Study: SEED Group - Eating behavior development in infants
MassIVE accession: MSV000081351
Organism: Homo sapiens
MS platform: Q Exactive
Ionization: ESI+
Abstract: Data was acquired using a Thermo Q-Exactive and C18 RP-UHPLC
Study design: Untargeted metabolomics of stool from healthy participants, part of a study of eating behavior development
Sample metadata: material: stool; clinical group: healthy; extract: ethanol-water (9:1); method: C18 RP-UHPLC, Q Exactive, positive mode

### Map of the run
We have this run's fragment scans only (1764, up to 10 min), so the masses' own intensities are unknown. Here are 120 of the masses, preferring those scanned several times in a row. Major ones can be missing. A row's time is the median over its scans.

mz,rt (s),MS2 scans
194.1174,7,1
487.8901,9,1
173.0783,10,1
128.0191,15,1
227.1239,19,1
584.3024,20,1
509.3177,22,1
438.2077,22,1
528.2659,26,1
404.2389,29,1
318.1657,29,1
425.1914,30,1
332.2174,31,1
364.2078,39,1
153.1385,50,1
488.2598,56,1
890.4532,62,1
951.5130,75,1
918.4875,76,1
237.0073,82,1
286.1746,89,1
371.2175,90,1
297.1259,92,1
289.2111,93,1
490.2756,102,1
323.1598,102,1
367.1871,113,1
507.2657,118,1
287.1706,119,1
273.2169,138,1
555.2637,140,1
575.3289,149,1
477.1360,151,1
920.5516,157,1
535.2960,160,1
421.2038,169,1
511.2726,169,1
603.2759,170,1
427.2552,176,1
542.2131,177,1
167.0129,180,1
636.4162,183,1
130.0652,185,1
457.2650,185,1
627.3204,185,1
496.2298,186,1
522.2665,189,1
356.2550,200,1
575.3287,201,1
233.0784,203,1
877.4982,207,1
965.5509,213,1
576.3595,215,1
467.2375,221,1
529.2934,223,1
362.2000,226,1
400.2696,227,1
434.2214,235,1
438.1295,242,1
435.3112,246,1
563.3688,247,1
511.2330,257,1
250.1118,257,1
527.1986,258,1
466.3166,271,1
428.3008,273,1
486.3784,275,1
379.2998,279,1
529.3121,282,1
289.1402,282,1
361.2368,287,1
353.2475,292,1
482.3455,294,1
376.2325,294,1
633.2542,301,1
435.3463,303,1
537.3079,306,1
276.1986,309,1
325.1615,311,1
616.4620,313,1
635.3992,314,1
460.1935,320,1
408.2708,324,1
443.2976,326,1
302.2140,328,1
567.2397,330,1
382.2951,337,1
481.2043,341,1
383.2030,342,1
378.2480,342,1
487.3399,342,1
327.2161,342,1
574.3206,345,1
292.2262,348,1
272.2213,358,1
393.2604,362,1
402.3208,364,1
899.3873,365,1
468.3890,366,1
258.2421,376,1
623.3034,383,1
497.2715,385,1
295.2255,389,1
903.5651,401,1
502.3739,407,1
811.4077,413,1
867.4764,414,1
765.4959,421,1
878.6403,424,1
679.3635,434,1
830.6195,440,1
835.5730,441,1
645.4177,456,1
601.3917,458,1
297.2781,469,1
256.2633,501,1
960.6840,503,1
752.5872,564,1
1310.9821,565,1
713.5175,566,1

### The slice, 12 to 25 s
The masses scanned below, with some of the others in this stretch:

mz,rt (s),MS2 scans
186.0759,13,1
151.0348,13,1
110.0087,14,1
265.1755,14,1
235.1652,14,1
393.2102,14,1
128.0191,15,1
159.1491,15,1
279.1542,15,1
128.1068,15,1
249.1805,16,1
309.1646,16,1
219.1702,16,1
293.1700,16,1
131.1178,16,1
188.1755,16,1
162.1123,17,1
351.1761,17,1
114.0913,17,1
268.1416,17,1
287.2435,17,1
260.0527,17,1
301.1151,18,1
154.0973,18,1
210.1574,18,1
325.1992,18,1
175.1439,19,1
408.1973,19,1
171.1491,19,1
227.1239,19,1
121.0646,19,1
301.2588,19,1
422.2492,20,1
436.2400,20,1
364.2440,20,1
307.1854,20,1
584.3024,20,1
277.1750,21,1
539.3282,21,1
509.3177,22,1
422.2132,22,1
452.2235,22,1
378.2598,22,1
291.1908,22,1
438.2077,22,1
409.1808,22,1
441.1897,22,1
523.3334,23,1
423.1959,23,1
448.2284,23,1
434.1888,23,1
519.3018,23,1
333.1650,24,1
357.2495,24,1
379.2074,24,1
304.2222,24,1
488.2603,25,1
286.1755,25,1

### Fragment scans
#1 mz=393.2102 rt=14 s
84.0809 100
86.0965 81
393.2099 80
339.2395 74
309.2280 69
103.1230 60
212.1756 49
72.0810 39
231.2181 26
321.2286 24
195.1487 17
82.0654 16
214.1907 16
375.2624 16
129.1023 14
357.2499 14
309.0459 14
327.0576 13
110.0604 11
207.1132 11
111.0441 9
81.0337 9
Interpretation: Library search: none. No confident formula. Small ions: 129.1023 C6H13N2O+, 111.0441 C6H7O2+, 110.0604 C6H8NO+, 103.1230 C5H15N2+, 86.0965 C5H12N+, 84.0809 C5H10N+, 82.0654 C5H8N+, 81.0337 C5H5O+, 72.0810 C4H10N+. Often a marker: 86.0965 (leucine or isoleucine immonium), 84.0809 (lysine or pipecolate immonium); isomers are possible.

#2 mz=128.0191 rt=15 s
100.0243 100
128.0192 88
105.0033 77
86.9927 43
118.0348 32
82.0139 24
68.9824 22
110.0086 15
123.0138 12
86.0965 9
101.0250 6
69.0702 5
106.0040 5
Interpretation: Reads as magnesium adduct ion (MgC3H6NO3+).

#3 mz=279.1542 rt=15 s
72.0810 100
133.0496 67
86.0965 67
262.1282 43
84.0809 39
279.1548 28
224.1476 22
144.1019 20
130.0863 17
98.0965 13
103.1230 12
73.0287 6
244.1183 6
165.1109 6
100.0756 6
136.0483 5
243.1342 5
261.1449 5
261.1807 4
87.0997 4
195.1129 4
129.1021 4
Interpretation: Tentative composition C11H23N2O6+.
Annotated peaks:
  72.0810 = C4H10N+
  73.0287 = C3H5O2+
  84.0809 = C5H10N+
  86.0965 = C5H12N+
  98.0965 = C6H12N+
  100.0756 = C5H10NO+
  103.1230 = C5H15N2+
  129.1021 = C6H13N2O+
  130.0863 = C6H12NO2+
  133.0496 = C5H9O4+
  144.1019 = C7H14NO2+
  195.1129 = C10H15N2O2+
  243.1342 = C11H19N2O4+ (loss of 2 H2O)
  244.1183 = C11H18NO5+ (loss of H2O + NH3)
  261.1449 = C11H21N2O5+ (loss of H2O)
  262.1282 = C11H20NO6+ (loss of NH3)
  279.1548 = precursor

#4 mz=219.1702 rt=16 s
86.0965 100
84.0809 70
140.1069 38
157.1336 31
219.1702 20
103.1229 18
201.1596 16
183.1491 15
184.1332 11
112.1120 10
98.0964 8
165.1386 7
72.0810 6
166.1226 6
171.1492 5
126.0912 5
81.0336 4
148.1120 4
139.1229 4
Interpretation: Composition C10H23N2O3+; not identified further.
Annotated peaks:
  72.0810 = C4H10N+
  81.0336 = C5H5O+
  84.0809 = C5H10N+
  86.0965 = C5H12N+
  98.0964 = C6H12N+
  103.1229 = C5H15N2+
  112.1120 = C7H14N+
  126.0912 = C7H12NO+
  139.1229 = C8H15N2+
  140.1069 = C8H14NO+
  148.1120 = C10H14N+
  157.1336 = C8H17N2O+ (loss of C2H6O2)
  165.1386 = C10H17N2+ (loss of 3 H2O)
  166.1226 = C10H16NO+ (loss of 2 H2O + NH3)
  171.1492 = C9H19N2O+ (loss of CH4O2)
  183.1491 = C10H19N2O+ (loss of 2 H2O)
  184.1332 = C10H18NO2+ (loss of H2O + NH3)
  201.1596 = C10H21N2O2+ (loss of H2O)
  219.1702 = precursor

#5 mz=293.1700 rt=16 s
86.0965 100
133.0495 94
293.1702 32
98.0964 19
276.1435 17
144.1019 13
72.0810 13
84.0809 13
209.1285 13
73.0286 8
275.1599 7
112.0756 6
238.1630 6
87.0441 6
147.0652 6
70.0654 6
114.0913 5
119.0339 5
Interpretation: Tentative composition C12H25N2O6+. Class: Carboxylic acids and derivatives.
Annotated peaks:
  70.0654 = C4H8N+
  72.0810 = C4H10N+
  73.0286 = C3H5O2+
  84.0809 = C5H10N+
  86.0965 = C5H12N+
  87.0441 = C4H7O2+
  98.0964 = C6H12N+
  112.0756 = C6H10NO+
  114.0913 = C6H12NO+
  119.0339 = C4H7O4+
  133.0495 = C5H9O4+
  144.1019 = C7H14NO2+
  147.0652 = C6H11O4+
  209.1285 = C11H17N2O2+
  275.1599 = C12H23N2O5+ (loss of H2O)
  276.1435 = C12H22NO6+ (loss of NH3)
  293.1702 = precursor

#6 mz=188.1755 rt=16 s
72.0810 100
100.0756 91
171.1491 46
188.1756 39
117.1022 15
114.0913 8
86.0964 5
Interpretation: [M+H]+, C9H21N3O, CC(=O)NCCCNCCCCN, N1-Acetylspermidine [level 2].
Annotated peaks:
  72.0810 = C4H10N+ (*CCCCN)
  86.0964 = C5H12N+
  100.0756 = C5H10NO+ (*CCCNC(C)=O)
  114.0913 = C6H12NO+ (loss of C3H10N2)
  117.1022 = C5H13N2O+ (*NCCCNC(C)=O)
  171.1491 = C9H19N2O+ (loss of NH3)
  188.1756 = precursor

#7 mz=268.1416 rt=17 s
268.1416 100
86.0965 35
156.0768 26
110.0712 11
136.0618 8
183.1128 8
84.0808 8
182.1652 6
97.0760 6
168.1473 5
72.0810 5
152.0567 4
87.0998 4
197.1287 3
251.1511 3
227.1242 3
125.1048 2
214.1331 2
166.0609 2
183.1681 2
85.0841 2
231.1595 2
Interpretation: Tentatively Oxolamine, CCN(CC)CCc1nc(-c2ccccc2)no1 (C14H19N3O, [M+Na]+).
Annotated peaks:
  72.0810 = C4H10N+
  84.0808 = C5H10N+
  86.0965 = C5H12N+
  97.0760 = C5H9N2+
  110.0712 = C5H8N3+
  125.1048 = C5H14N2Na+
  214.1331 = C13H16N3+ (loss of CH3NaO)
  268.1416 = precursor
Candidates for C14H19N3O [M+Na]+, with the chance of each:
  Oxolamine, CCN(CC)CCc1nc(-c2ccccc2)no1: 0.56
  other: 0.44

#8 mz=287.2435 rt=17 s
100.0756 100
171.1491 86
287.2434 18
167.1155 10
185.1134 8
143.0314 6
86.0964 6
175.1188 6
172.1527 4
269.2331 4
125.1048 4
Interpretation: Likely N1,N12-Diacetylspermine, CC(=O)NCCCNCCCCNCCCNC(C)=O (C14H30N4O2, [M+H]+).
Annotated peaks:
  86.0964 = C5H12N+
  100.0756 = C5H10NO+ (*CCCNC(C)=O)
  171.1491 = C9H19N2O+ (*CCCCNCCCNC(C)=O)
  175.1188 = C6H15N4O2+
  269.2331 = C14H29N4O+ (loss of H2O)
  287.2434 = precursor
Candidates for C14H30N4O2 [M+H]+, with the chance of each:
  N1,N12-Diacetylspermine, CC(=O)NCCCNCCCCNCCCNC(C)=O: 0.72
  other: 0.28

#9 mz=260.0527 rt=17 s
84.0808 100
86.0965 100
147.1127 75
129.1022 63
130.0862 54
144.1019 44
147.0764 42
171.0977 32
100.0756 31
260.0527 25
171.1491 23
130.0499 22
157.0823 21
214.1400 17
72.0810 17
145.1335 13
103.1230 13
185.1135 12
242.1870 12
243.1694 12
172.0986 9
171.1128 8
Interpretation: Reads as inorganic or metal-containing ion. A better scan would help confirm this.

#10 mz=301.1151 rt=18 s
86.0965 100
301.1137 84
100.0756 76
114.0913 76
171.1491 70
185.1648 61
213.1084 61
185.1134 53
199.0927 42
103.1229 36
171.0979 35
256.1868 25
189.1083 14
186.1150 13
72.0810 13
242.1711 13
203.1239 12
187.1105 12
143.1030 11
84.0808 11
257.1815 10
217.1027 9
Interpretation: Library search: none. No confident formula. Small ions: 103.1229 C5H15N2+, 86.0965 C5H12N+, 84.0808 C5H10N+, 72.0810 C4H10N+. Often a marker: 86.0965 (leucine or isoleucine immonium); isomers are possible.

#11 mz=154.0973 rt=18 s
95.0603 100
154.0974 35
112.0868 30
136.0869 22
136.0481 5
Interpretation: Likely N-Acetylhistamine, CC(=O)NCCc1c[nH]cn1 (C7H11N3O, [M+H]+).
Annotated peaks:
  95.0603 = C5H7N2+ (*CCc1c[nH]cn1)
  112.0868 = C5H10N3+ (loss of C2H2O)
  136.0869 = C7H10N3+ (loss of H2O)
  154.0974 = precursor
Candidates for C7H11N3O [M+H]+, with the chance of each:
  N-Acetylhistamine, CC(=O)NCCc1c[nH]cn1: 0.88
  other: 0.12

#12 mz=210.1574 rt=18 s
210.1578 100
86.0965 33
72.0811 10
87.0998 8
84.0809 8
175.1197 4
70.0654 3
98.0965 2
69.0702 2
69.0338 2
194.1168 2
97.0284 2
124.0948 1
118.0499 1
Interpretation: Elutes with scan 6, and the two masses fit one molecule, C9H21N3O, as [M+H]+ there and [M+Na]+ here. So this ion is probably C9H21N3NaO+.
Annotated peaks:
  69.0338 = C4H5O+
  69.0702 = C5H9+
  70.0654 = C4H8N+
  72.0811 = C4H10N+
  84.0809 = C5H10N+
  86.0965 = C5H12N+
  98.0965 = C6H12N+
  210.1578 = precursor

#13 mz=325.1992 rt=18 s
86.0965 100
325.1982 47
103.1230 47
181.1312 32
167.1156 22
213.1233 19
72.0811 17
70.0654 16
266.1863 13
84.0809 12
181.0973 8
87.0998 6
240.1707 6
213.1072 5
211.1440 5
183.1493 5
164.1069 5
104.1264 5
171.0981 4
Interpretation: Elutes with scan 8, and together they fit one molecule, C14H30N4O2, as [M+H]+ there and [M+K]+ here. Tentatively N1,N12-Diacetylspermine, CC(=O)NCCCNCCCCNCCCNC(C)=O (C14H30N4O2, [M+K]+). This ion alone may not settle the call.
Annotated peaks:
  70.0654 = C4H8N+
  72.0811 = C4H10N+
  84.0809 = C5H10N+
  86.0965 = C5H12N+
  103.1230 = C5H15N2+
  164.1069 = C10H14NO+
  183.1493 = C10H19N2O+
  211.1440 = C11H19N2O2+
  240.1707 = C12H22N3O2+
  325.1982 = precursor

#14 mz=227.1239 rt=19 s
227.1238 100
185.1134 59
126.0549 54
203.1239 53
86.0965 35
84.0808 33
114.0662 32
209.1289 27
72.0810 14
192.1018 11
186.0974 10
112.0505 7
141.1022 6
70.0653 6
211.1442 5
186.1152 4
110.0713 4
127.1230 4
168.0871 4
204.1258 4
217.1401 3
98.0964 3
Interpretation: Tentative composition C8H15N6O2+. The call may need more than this one scan.
Annotated peaks:
  70.0653 = C4H8N+
  72.0810 = C4H10N+
  84.0808 = C5H10N+
  86.0965 = C5H12N+
  110.0713 = C5H8N3+
  112.0505 = C4H6N3O+
  114.0662 = C4H8N3O+
  168.0871 = C6H10N5O+ (loss of C2H5NO)
  227.1238 = precursor

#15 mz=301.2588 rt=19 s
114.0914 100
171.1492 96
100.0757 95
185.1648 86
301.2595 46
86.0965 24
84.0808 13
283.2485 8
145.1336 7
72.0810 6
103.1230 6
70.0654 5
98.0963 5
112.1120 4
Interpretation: Level 3: related to the [M+H]+ ion of N1-Acetylspermidine, CC(=O)NCCCNCCCCN, with +C6H11NO (+113.0841 Da). That gives C15H32N4O2 ([M+H]+). The link is tentative.
Annotated peaks:
  70.0654 = C4H8N+
  72.0810 = C4H10N+
  84.0808 = C5H10N+
  86.0965 = C5H12N+
  98.0963 = C6H12N+
  100.0757 = C5H10NO+
  112.1120 = C7H14N+
  114.0914 = C6H12NO+
  171.1492 = C9H19N2O+
  185.1648 = C10H21N2O+
  301.2595 = precursor

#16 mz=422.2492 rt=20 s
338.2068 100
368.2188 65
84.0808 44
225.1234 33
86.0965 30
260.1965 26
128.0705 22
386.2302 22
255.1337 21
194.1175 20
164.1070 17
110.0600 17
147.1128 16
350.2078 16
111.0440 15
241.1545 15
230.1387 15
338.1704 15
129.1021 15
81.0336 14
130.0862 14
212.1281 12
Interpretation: Likely formula C18H35N3O8 ([M+H]+, ion C18H36N3O8+).
Annotated peaks:
  81.0336 = C5H5O+
  84.0808 = C5H10N+
  86.0965 = C5H12N+
  110.0600 = C6H8NO+
  111.0440 = C6H7O2+
  128.0705 = C6H10NO2+
  129.1021 = C6H13N2O+
  130.0862 = C6H12NO2+
  147.1128 = C6H15N2O2+
  164.1070 = C10H14NO+
  194.1175 = C11H16NO2+
  212.1281 = C11H18NO3+
  225.1234 = C11H17N2O3+
  230.1387 = C11H20NO4+
  241.1545 = C12H21N2O3+
  260.1965 = C12H26N3O3+
  338.1704 = C16H24N3O5+
  338.2068 = C17H28N3O4+
  350.2078 = C18H28N3O4+
  368.2188 = C18H30N3O5+ (loss of 3 H2O)
  386.2302 = C18H32N3O6+ (loss of 2 H2O)

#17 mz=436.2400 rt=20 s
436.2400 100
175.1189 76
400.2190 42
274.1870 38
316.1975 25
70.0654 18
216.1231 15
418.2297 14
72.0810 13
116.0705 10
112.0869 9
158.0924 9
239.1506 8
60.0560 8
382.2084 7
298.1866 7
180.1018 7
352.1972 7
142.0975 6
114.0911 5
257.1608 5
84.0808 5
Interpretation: Likely formula C17H33N5O8 ([M+H]+, ion C17H34N5O8+).
Annotated peaks:
  70.0654 = C4H8N+
  72.0810 = C4H10N+
  84.0808 = C5H10N+
  112.0869 = C5H10N3+
  114.0911 = C6H12NO+
  116.0705 = C5H10NO2+
  142.0975 = C6H12N3O+
  158.0924 = C6H12N3O2+
  175.1189 = C6H15N4O2+
  180.1018 = C10H14NO2+
  216.1231 = C10H18NO4+
  239.1506 = C11H19N4O2+
  257.1608 = C11H21N4O3+
  274.1870 = C11H24N5O3+
  316.1975 = C13H26N5O4+
  382.2084 = C17H28N5O5+ (loss of 3 H2O)
  400.2190 = C17H30N5O6+ (loss of 2 H2O)
  418.2297 = C17H32N5O7+ (loss of H2O)
  436.2400 = precursor

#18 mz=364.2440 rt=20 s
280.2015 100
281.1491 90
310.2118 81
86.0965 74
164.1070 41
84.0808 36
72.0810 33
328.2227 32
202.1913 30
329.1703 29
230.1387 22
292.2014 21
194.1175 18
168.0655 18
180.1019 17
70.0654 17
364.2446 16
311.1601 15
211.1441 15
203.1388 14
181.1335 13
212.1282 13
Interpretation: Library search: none. Ranked ion formulas (unconfirmed): C16H34N3O6+ 0.78. Top candidate: [M+H]+ of C16H33N3O6. Assuming C16H34N3O6+: fragment formulas: 328.2227 C16H30N3O4+, 310.2118 C16H28N3O3+, 292.2014 C16H26N3O2+, 280.2015 C15H26N3O2+, 230.1387 C11H20NO4+, 203.1388 C9H19N2O3+, 202.1913 C10H24N3O+, 194.1175 C11H16NO2+, 181.1335 C10H17N2O+, 180.1019 C10H14NO2+, 168.0655 C8H10NO3+, 164.1070 C10H14NO+, 86.0965 C5H12N+, 84.0808 C5H10N+, 72.0810 C4H10N+, 70.0654 C4H8N+. Precursor loses 2 H2O to 328.2227, 3 H2O to 310.2118, C6H10O5 to 202.1913.

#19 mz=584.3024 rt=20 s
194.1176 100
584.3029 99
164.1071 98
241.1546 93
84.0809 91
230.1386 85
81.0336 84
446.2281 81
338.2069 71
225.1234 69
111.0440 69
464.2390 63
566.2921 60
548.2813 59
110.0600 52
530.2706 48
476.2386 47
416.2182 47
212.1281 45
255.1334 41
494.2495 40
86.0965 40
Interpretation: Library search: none. No confident formula. Precursor loses H2O to 566.2921, 2 H2O to 548.2813, 3 H2O to 530.2706. Small ions: 164.1071 C10H14NO+, 86.0965 C5H12N+, 84.0809 C5H10N+, 81.0336 C5H5O+. Often a marker: 86.0965 (leucine or isoleucine immonium), 84.0809 (lysine or pipecolate immonium); isomers are possible.

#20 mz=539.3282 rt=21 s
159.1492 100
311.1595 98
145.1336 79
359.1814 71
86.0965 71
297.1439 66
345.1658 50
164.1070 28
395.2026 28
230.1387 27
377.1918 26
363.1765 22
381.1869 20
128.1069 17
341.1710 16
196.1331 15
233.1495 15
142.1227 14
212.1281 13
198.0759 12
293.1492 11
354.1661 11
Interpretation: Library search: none. No confident formula. Small ions: 164.1070 C10H14NO+, 159.1492 C8H19N2O+, 145.1336 C7H17N2O+, 142.1227 C8H16NO+, 86.0965 C5H12N+. Often a marker: 86.0965 (leucine or isoleucine immonium); isomers are possible.

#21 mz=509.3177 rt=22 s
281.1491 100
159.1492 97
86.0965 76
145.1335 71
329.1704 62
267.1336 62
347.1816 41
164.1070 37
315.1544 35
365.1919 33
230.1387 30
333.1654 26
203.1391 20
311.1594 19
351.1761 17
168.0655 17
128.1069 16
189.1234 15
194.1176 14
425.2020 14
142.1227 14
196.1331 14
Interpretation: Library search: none. No confident formula. Small ions: 164.1070 C10H14NO+, 159.1492 C8H19N2O+, 145.1335 C7H17N2O+, 142.1227 C8H16NO+, 86.0965 C5H12N+. Often a marker: 86.0965 (leucine or isoleucine immonium); isomers are possible.

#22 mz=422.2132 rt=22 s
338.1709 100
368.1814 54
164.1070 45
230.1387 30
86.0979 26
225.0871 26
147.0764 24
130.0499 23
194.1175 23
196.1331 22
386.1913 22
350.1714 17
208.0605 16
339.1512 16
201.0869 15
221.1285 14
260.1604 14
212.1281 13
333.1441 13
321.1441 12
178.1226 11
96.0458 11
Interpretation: Likely formula C17H31N3O9 ([M+H]+, ion C17H32N3O9+).
Annotated peaks:
  130.0499 = C5H8NO3+
  147.0764 = C5H11N2O3+
  164.1070 = C10H14NO+
  178.1226 = C11H16NO+
  194.1175 = C11H16NO2+
  196.1331 = C11H18NO2+
  201.0869 = C8H13N2O4+
  208.0605 = C10H10NO4+
  212.1281 = C11H18NO3+
  221.1285 = C12H17N2O2+
  225.0871 = C10H13N2O4+
  230.1387 = C11H20NO4+
  260.1604 = C11H22N3O4+
  321.1441 = C16H21N2O5+
  333.1441 = C17H21N2O5+
  338.1709 = C16H24N3O5+
  350.1714 = C17H24N3O5+
  368.1814 = C17H26N3O6+ (loss of 3 H2O)
  386.1913 = C17H28N3O7+ (loss of 2 H2O)

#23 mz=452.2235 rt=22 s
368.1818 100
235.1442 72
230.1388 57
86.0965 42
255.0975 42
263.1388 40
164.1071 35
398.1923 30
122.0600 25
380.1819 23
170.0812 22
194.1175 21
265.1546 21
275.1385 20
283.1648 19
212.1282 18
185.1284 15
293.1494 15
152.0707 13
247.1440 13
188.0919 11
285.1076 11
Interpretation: Tentative composition C18H34N3O10+. A better scan would help confirm this.
Annotated peaks:
  86.0965 = C5H12N+
  122.0600 = C7H8NO+
  152.0707 = C8H10NO2+
  164.1071 = C10H14NO+
  170.0812 = C8H12NO3+
  185.1284 = C9H17N2O2+
  188.0919 = C8H14NO4+
  194.1175 = C11H16NO2+
  212.1282 = C11H18NO3+
  230.1388 = C11H20NO4+
  235.1442 = C13H19N2O2+
  247.1440 = C14H19N2O2+
  275.1385 = C15H19N2O3+
  283.1648 = C14H23N2O4+
  293.1494 = C15H21N2O4+
  368.1818 = C17H26N3O6+
  380.1819 = C18H26N3O6+
  398.1923 = C18H28N3O7+ (loss of 3 H2O)

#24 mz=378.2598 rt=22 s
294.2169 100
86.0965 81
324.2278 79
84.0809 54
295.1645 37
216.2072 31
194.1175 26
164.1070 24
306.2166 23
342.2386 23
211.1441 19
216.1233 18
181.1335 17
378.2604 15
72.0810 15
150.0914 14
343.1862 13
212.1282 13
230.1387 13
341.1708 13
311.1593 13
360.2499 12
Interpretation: Likely formula C17H35N3O6 ([M+H]+, ion C17H36N3O6+). A better scan would help confirm this.
Annotated peaks:
  72.0810 = C4H10N+
  84.0809 = C5H10N+
  86.0965 = C5H12N+
  150.0914 = C9H12NO+
  164.1070 = C10H14NO+
  181.1335 = C10H17N2O+
  194.1175 = C11H16NO2+
  216.1233 = C10H18NO4+
  216.2072 = C11H26N3O+
  230.1387 = C11H20NO4+
  294.2169 = C16H28N3O2+
  306.2166 = C17H28N3O2+
  324.2278 = C17H30N3O3+ (loss of 3 H2O)
  342.2386 = C17H32N3O4+ (loss of 2 H2O)
  360.2499 = C17H34N3O5+ (loss of H2O)
  378.2604 = precursor

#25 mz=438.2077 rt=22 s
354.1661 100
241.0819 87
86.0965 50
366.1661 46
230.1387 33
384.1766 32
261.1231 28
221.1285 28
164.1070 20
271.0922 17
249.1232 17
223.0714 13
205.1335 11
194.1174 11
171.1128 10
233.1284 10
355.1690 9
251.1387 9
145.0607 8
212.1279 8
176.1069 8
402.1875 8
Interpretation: Likely formula C17H31N3O10 ([M+H]+, ion C17H32N3O10+).
Annotated peaks:
  86.0965 = C5H12N+
  145.0607 = C5H9N2O3+
  164.1070 = C10H14NO+
  171.1128 = C8H15N2O2+
  176.1069 = C11H14NO+
  194.1174 = C11H16NO2+
  205.1335 = C12H17N2O+
  212.1279 = C11H18NO3+
  221.1285 = C12H17N2O2+
  223.0714 = C10H11N2O4+
  230.1387 = C11H20NO4+
  233.1284 = C13H17N2O2+
  261.1231 = C14H17N2O3+
  354.1661 = C16H24N3O6+
  366.1661 = C17H24N3O6+
  384.1766 = C17H26N3O7+ (loss of 3 H2O)
  402.1875 = C17H28N3O8+ (loss of 2 H2O)

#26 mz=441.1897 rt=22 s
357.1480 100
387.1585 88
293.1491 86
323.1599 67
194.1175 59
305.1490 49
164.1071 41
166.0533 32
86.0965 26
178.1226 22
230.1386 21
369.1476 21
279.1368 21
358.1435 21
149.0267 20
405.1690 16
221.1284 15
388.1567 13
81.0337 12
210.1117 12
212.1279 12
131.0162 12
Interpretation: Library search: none. Ranked ion formulas (unconfirmed): C17H33N2O9S+ 0.16. Precursor loses 2 H2O to 405.1690, 3 H2O to 387.1585, C6H10O5 to 279.1368. Small ions: 164.1071 C10H14NO+, 86.0965 C5H12N+, 81.0337 C5H5O+. Often a marker: 86.0965 (leucine or isoleucine immonium); isomers are possible.

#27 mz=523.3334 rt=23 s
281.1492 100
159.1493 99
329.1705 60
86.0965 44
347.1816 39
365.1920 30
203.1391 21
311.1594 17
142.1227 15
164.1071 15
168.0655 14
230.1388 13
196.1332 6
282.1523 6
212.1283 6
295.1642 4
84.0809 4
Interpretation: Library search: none. No confident formula. Small ions: 164.1071 C10H14NO+, 159.1493 C8H19N2O+, 142.1227 C8H16NO+, 86.0965 C5H12N+. Often a marker: 86.0965 (leucine or isoleucine immonium); isomers are possible.

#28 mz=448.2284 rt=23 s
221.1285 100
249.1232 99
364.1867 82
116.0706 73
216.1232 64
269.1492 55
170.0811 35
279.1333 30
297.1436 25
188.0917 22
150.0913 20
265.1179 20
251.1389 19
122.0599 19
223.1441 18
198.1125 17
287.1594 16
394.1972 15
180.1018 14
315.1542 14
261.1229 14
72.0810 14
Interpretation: Likely formula C19H33N3O9 ([M+H]+, ion C19H34N3O9+).
Annotated peaks:
  72.0810 = C4H10N+
  116.0706 = C5H10NO2+
  122.0599 = C7H8NO+
  150.0913 = C9H12NO+
  170.0811 = C8H12NO3+
  180.1018 = C10H14NO2+
  188.0917 = C8H14NO4+
  198.1125 = C10H16NO3+
  216.1232 = C10H18NO4+
  221.1285 = C12H17N2O2+
  223.1441 = C12H19N2O2+
  251.1389 = C13H19N2O3+
  269.1492 = C13H21N2O4+
  287.1594 = C13H23N2O5+
  297.1436 = C14H21N2O5+
  315.1542 = C14H23N2O6+
  364.1867 = C18H26N3O5+
  394.1972 = C19H28N3O6+ (loss of 3 H2O)
Candidates for C19H33N3O9 [M+H]+, with the chance of each:
  CC(NC(=O)C(NCC(=O)C(O)C(O)C(O)CO)C(C)C)C(=O)N1CCCC1C(=O)O (in silico): 0.18
  other: 0.82

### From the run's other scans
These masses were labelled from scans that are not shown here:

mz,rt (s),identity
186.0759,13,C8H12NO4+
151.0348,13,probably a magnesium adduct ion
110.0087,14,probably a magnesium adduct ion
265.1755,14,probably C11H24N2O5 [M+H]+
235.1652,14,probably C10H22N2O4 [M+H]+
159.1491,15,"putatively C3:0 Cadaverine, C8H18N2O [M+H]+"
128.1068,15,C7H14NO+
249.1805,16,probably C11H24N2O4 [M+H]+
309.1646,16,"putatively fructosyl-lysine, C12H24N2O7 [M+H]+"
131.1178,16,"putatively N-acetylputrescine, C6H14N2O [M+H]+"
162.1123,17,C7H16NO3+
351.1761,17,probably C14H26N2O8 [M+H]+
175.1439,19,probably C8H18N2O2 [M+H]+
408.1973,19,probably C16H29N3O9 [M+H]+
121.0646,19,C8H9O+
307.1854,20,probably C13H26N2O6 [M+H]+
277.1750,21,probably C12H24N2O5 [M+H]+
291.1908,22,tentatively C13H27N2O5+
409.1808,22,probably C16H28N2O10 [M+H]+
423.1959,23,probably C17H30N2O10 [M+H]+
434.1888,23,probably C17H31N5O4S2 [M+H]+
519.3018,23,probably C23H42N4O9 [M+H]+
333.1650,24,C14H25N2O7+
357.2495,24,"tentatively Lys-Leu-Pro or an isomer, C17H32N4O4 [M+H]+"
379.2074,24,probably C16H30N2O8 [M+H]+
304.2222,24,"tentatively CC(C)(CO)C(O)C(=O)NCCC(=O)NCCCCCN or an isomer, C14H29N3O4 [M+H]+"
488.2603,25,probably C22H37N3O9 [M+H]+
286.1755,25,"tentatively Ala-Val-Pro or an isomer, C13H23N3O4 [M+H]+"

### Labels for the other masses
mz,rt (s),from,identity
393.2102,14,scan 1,no label
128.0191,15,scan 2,probably a magnesium adduct ion
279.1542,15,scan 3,tentatively C11H23N2O6+
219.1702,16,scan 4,C10H23N2O3+
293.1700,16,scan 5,tentatively C12H25N2O6+
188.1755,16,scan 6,"putatively N1-Acetylspermidine, C9H21N3O [M+H]+"
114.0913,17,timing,probably [M+H-NH3]+ of the molecule that gives 131.1178 (putatively N-acetylputrescine)
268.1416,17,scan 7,"tentatively Oxolamine, C14H19N3O [M+Na]+"
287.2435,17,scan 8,"likely N1,N12-Diacetylspermine, C14H30N4O2 [M+H]+"
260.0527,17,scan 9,probably an inorganic or metal-containing ion
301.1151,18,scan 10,no label
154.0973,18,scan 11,"likely N-Acetylhistamine, C7H11N3O [M+H]+"
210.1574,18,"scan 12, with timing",probably [M+Na]+ of the molecule that gives 188.1755 (putatively N1-Acetylspermidine)
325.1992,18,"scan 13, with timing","probably [M+K]+ of the molecule that gives 287.2435 (likely N1,N12-Diacetylspermine)"
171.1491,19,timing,probably [M+H-NH3]+ of the molecule that gives 188.1755 (putatively N1-Acetylspermidine)
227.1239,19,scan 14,tentatively C8H15N6O2+
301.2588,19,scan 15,probably C15H32N4O2 [M+H]+
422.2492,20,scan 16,probably C18H35N3O8 [M+H]+
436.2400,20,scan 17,probably C17H33N5O8 [M+H]+
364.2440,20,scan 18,no label
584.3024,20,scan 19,no label
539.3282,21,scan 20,no label
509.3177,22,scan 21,no label
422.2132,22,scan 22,probably C17H31N3O9 [M+H]+
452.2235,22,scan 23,tentatively C18H34N3O10+
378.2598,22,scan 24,probably C17H35N3O6 [M+H]+
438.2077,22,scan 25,probably C17H31N3O10 [M+H]+
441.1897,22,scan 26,no label
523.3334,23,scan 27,no label
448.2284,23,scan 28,probably C19H33N3O9 [M+H]+

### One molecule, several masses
- At 16 s, 2 masses probably come from one molecule, putatively N-acetylputrescine (C6H14N2O): 131.1178 [M+H]+ and 114.0913 [M+H-NH3]+.
- At 16 s, 3 masses probably come from one molecule, putatively N1-Acetylspermidine (C9H21N3O): 188.1755 [M+H]+, 210.1574 [M+Na]+ and 171.1491 [M+H-NH3]+.
- At 17 s, 2 masses probably come from one molecule, likely N1,N12-Diacetylspermine (C14H30N4O2): 287.2435 [M+H]+ and 325.1992 [M+K]+.